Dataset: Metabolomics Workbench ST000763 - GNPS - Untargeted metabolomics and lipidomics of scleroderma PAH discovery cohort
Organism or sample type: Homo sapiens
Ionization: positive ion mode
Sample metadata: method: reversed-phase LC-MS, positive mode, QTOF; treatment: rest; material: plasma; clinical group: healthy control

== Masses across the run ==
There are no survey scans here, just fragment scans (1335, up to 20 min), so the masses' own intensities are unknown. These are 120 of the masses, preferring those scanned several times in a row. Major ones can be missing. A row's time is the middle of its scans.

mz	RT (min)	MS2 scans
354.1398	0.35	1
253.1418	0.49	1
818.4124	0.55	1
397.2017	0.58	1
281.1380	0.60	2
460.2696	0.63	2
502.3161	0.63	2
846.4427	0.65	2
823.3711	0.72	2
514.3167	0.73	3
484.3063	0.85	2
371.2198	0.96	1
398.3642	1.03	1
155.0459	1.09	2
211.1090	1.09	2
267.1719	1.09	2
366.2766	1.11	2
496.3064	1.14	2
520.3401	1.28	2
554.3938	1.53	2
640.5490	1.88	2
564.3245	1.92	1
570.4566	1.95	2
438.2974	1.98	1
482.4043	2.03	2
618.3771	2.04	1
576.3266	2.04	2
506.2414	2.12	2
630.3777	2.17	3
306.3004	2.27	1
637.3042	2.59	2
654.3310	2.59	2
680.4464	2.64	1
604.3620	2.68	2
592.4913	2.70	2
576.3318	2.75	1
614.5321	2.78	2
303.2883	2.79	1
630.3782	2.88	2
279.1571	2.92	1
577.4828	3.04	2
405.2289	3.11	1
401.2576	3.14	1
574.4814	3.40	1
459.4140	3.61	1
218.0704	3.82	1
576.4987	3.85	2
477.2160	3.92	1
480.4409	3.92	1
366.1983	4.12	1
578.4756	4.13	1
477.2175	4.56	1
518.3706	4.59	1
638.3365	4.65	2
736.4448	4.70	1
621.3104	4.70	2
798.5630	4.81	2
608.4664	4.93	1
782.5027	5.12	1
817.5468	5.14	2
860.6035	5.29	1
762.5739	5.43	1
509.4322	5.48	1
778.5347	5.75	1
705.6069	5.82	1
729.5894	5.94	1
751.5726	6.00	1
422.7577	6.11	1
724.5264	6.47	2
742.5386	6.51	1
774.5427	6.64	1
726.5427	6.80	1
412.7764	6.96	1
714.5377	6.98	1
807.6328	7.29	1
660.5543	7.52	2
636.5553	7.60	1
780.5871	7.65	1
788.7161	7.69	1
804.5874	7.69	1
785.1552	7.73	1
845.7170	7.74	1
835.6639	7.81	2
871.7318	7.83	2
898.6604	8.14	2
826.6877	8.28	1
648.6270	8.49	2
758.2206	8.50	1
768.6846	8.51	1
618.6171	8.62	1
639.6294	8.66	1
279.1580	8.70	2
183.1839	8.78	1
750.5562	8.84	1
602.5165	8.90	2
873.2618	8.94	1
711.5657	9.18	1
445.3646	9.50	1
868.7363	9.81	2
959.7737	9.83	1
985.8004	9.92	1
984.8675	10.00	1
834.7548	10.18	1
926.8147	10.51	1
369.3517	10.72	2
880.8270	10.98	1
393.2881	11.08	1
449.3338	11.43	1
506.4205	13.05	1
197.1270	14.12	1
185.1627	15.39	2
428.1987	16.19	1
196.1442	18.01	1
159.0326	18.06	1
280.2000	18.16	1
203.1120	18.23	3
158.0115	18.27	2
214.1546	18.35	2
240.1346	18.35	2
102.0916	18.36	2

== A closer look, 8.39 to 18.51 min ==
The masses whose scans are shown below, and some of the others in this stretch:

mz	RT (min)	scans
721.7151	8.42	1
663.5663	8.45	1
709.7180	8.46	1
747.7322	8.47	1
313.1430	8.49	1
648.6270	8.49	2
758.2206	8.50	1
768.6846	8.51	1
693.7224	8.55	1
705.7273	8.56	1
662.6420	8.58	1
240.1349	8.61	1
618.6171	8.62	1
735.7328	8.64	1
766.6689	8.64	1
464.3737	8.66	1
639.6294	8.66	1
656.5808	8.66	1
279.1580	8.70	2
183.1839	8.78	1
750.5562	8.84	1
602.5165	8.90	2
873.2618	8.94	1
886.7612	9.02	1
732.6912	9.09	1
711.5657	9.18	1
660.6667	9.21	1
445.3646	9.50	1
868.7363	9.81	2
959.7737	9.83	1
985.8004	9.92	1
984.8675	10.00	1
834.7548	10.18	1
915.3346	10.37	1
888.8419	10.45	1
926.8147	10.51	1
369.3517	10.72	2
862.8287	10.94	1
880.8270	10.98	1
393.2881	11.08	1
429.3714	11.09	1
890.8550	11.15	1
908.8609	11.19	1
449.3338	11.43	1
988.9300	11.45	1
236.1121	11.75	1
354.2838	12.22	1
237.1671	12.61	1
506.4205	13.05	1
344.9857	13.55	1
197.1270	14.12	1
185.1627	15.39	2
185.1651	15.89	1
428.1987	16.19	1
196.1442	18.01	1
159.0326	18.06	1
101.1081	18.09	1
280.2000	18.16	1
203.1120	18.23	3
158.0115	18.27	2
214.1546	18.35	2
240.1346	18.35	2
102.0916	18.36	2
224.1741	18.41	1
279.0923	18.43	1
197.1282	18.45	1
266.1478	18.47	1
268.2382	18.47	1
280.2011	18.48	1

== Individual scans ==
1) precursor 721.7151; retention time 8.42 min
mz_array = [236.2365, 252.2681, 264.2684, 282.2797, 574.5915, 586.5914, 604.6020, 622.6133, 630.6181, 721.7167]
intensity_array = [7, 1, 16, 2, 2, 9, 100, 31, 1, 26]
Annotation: Candidate ion formulas, none certain: C46H93N2O3+, score 0.25. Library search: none.

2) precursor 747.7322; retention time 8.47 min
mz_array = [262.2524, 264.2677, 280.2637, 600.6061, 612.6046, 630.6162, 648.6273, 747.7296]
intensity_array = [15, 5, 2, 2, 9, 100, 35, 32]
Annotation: Tentatively the lipid Cer 48:3;O2 (C48H91NO3, [M+NH4]+). Confidence 0.63.
Fragment ions: 747.7296 C48H95N2O3+ (precursor); 648.6273 C42H82NO3+ loss of C6H13N; 630.6162 C42H80NO2+ loss of C6H15NO; 264.2677 C18H34N+; 262.2524 C18H32N+

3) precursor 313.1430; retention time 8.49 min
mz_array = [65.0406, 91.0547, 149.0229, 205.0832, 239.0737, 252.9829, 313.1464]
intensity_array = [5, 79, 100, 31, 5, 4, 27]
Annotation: [M+H]+ of C19H20O4; probably Benzyl butyl phthalate, CCCCOC(=O)c1ccccc1C(=O)OCc1ccccc1 or a near isomer. Confidence 0.81. Class: Benzene and substituted derivatives.
Fragment ions: 313.1464 C19H21O4+ (precursor); 149.0229 C8H5O3+ loss of C11H16O; 91.0547 C7H7+
Candidates for C19H20O4 [M+H]+, with the chance of each: Benzyl butyl phthalate, CCCCOC(=O)c1ccccc1C(=O)OCc1ccccc1 45%; not listed 55%

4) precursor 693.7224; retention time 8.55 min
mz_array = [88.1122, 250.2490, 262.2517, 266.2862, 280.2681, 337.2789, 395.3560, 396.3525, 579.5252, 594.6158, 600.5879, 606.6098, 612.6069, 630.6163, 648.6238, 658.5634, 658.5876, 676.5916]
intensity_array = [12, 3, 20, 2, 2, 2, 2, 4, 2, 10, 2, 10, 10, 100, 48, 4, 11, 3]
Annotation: Reads as inorganic or metal-containing ion. This scan alone may not settle the call. Confidence 0.78.

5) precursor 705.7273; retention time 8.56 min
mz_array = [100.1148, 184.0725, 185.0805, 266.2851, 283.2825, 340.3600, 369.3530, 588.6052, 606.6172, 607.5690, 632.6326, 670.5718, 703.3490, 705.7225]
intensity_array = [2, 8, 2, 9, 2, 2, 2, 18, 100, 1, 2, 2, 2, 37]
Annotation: Candidate ion formulas, none certain: C46H93N2O2+, score 0.14. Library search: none.

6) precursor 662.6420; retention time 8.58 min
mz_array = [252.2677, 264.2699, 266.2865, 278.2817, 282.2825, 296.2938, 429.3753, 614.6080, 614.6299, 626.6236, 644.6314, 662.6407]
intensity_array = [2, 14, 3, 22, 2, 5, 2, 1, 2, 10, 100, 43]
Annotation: Tentatively the lipid Cer 43:2;O2 (C43H83NO3, [M+H]+). Confidence 0.59.
Fragment ions: 662.6407 C43H84NO3+ (precursor); 644.6314 C43H82NO2+ loss of H2O; 626.6236 C43H80NO+ loss of 2 H2O; 296.2938 C19H38NO+; 264.2699 C18H34N+

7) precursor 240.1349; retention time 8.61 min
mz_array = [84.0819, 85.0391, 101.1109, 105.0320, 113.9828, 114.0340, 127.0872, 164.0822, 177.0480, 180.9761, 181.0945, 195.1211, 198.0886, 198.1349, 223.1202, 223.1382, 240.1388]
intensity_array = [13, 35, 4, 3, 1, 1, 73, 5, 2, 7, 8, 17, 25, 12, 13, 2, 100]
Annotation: Mass differences fit C3H6 to 198.0886. Fragments with one fitting formula: 127.0872 C6H11N2O+, 85.0391 C3H5N2O+. No confident formula. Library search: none.

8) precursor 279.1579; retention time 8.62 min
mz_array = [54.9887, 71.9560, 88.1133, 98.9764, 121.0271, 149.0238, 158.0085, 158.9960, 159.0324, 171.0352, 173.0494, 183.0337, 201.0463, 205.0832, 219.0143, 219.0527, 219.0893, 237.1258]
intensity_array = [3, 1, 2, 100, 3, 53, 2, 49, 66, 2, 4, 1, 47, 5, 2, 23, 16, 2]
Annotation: Probably not a sample metabolite as such: calcium adduct ion, CaC10H27N2O4+. Confidence 0.73.

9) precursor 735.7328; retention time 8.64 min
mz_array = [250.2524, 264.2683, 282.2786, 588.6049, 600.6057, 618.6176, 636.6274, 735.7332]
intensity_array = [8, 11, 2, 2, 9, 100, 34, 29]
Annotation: Tentatively the lipid Cer 47:2;O2 (C47H91NO3, [M+NH4]+). Confidence 0.69.
Fragment ions: 735.7332 C47H95N2O3+ (precursor); 636.6274 C41H82NO3+ loss of C6H13N; 618.6176 C41H80NO2+ loss of C6H15NO; 264.2683 C18H34N+; 250.2524 C17H32N+

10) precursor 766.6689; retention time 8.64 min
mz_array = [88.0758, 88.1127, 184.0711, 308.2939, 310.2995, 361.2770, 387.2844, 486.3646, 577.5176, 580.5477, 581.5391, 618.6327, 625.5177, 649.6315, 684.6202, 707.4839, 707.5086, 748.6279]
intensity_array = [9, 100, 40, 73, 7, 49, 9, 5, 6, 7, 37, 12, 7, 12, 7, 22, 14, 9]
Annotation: Fragments with one fitting formula: 88.1127 C5H14N+, 88.0758 C4H10NO+. No confident formula. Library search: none.

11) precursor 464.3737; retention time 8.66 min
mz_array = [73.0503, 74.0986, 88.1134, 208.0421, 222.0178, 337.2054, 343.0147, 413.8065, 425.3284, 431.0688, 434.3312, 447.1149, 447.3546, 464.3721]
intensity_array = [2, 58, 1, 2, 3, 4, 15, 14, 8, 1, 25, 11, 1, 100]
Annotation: Ion formula probably C28H50NO4+. This scan alone may not settle the call. Much of the strong signal is not assigned to this ion.

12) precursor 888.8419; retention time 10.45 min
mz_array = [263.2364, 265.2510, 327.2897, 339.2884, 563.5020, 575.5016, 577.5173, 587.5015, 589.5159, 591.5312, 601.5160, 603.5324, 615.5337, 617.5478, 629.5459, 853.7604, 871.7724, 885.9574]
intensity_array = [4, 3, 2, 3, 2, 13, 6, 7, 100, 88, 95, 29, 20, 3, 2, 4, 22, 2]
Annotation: No confident formula. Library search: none. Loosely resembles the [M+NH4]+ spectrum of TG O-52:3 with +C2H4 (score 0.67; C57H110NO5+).

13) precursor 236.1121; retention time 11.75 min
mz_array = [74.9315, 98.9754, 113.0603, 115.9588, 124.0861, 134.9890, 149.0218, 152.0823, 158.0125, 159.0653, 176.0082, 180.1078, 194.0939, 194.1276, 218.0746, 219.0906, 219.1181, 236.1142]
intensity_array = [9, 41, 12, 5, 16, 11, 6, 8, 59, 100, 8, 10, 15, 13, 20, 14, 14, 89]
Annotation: Ion formula probably C9H18NO6+. This spectrum alone may not be enough to confirm it.

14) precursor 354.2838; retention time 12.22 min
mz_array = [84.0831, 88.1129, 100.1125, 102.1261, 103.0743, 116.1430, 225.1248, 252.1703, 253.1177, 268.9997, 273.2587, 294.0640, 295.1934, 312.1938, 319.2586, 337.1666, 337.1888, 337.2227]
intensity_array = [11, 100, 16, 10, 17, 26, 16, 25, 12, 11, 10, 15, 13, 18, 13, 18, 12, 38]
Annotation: Fragments with one fitting formula: 116.1430 C7H18N+, 100.1125 C6H14N+, 88.1129 C5H14N+. No confident formula. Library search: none.

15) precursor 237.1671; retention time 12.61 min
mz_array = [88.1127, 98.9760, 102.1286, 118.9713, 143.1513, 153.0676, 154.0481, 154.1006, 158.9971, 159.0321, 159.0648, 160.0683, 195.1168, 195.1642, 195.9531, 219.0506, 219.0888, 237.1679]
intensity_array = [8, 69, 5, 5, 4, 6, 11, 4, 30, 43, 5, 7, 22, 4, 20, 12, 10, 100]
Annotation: No confident formula. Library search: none.

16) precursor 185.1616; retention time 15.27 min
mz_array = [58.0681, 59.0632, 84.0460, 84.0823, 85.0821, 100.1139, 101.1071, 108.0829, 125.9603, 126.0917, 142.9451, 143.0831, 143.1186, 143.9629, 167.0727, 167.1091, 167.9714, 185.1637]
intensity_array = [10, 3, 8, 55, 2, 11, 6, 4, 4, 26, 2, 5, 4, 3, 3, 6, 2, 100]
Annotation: No confident formula. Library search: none.

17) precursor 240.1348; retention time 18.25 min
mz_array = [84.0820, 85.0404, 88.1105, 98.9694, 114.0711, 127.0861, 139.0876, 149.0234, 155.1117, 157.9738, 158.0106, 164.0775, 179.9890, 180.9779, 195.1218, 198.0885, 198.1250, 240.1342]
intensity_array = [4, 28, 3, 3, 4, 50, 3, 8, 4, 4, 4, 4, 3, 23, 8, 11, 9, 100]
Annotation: Mass differences fit C2H2O to 198.1250, C3H6 to 198.0885. Fragments with one fitting formula: 139.0876 C7H11N2O+, 85.0404 C3H5N2O+. No confident formula. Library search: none.

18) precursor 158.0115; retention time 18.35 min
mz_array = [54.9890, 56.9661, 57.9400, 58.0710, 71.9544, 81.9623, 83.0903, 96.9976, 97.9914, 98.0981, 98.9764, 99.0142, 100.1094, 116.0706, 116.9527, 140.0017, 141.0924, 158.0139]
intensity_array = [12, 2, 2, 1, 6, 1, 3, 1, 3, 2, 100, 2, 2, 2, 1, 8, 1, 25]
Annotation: Reads as inorganic or metal-containing ion. Confidence 0.80.

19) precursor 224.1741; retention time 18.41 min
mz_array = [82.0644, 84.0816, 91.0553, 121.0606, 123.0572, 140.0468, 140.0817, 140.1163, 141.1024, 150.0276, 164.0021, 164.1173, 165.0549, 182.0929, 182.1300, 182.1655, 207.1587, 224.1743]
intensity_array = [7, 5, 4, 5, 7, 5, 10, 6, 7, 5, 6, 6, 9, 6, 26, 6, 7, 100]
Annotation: Fragments with one fitting formula: 84.0816 C5H10N+, 82.0644 C5H8N+. Possible markers: 84.0816 (lysine or pipecolate immonium). No confident formula. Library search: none.

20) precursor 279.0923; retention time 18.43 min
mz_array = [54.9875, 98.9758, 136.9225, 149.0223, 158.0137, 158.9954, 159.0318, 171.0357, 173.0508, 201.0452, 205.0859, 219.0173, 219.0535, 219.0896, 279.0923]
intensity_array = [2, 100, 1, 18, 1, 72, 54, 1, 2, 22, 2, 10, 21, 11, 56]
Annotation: The ion is C18H16OP+. Much of the strong signal is not assigned to this ion.

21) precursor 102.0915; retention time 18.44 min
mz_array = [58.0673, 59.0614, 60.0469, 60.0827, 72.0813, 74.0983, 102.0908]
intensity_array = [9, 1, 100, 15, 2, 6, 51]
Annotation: Ion formula probably C5H12NO+.

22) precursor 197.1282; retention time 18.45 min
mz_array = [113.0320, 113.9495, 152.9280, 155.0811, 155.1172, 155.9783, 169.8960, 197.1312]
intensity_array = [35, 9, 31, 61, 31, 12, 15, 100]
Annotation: Mass differences fit C2H2O to 155.1172, C3H6 to 155.0811. No confident formula. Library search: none.

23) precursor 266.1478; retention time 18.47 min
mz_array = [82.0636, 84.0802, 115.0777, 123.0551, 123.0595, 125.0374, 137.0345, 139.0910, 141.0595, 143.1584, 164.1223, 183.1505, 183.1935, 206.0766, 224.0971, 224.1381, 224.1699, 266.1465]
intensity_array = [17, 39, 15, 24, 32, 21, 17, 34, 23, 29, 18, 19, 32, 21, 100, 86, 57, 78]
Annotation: Mass differences fit C2H2O to 224.1381. Fragments with one fitting formula: 84.0802 C5H10N+. Possible markers: 84.0802 (lysine or pipecolate immonium). No confident formula. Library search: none.

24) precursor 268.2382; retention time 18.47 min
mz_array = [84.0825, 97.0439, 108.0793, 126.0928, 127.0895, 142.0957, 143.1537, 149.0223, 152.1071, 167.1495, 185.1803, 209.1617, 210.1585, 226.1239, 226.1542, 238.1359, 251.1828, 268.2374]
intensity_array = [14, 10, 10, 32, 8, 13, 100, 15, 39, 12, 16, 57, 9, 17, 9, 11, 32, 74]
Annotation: Fragments with one fitting formula: 143.1537 C8H19N2+. No confident formula. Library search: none.

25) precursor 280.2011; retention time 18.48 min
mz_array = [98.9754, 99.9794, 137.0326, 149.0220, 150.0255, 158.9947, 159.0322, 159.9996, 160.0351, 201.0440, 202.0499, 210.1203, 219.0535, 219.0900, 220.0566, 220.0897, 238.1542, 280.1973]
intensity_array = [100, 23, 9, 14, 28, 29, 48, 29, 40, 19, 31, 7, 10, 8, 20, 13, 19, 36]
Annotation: Mass differences fit C3H6 to 238.1542. No confident formula. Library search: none.

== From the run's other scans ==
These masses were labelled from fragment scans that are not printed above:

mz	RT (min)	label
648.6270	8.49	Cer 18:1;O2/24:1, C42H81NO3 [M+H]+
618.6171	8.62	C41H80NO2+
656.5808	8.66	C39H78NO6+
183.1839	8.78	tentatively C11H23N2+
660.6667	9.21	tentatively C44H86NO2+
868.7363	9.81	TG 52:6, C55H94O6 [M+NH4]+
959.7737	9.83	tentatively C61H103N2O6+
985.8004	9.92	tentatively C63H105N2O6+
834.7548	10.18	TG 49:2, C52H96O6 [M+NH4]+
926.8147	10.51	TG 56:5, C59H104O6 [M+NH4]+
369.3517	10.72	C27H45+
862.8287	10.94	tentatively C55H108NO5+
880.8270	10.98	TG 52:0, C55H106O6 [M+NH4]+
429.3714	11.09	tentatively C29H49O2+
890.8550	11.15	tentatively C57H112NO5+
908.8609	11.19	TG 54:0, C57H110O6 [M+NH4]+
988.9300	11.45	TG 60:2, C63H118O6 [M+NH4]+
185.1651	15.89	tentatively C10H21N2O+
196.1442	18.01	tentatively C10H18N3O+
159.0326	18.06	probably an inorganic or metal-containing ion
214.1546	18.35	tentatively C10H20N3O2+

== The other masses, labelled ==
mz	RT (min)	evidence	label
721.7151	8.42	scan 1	unassigned
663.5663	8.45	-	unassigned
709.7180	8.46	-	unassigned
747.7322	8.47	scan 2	tentatively Cer 48:3;O2, C48H91NO3 [M+NH4]+
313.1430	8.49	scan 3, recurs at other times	likely Benzyl butyl phthalate or an isomer, C19H20O4 [M+H]+, usually a lab contaminant (perhaps background, or a peak's tail)
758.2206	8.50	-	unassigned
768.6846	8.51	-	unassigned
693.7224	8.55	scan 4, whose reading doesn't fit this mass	unassigned
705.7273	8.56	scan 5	unassigned
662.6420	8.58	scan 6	tentatively Cer 43:2;O2, C43H83NO3 [M+H]+
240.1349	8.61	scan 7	unassigned
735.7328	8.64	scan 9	tentatively Cer 47:2;O2, C47H91NO3 [M+NH4]+
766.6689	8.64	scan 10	unassigned
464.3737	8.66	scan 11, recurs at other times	tentatively C28H50NO4+ (the spectrum may be mixed) (perhaps background, or a peak's tail)
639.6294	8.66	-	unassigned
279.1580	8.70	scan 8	probably a calcium adduct ion
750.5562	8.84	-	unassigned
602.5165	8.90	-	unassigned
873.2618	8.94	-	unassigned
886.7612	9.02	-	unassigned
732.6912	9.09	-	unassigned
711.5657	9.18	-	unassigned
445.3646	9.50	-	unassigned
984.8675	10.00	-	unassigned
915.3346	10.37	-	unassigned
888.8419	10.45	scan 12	unassigned
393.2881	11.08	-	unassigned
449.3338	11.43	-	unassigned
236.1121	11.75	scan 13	tentatively C9H18NO6+
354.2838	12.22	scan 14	unassigned
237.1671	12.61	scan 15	unassigned
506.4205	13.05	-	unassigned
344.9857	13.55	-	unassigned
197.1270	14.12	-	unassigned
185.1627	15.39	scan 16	unassigned
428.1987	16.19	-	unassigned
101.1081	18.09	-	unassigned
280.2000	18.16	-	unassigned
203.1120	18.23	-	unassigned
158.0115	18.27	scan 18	probably an inorganic or metal-containing ion
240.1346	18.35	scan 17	unassigned
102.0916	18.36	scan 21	tentatively C5H12NO+
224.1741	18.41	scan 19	unassigned
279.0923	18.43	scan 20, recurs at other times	probably C18H16OP+ (the spectrum may be mixed) (perhaps background, or a peak's tail)
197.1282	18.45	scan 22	unassigned
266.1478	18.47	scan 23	unassigned
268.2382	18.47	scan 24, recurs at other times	unassigned (perhaps background, or a peak's tail)
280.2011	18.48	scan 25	unassigned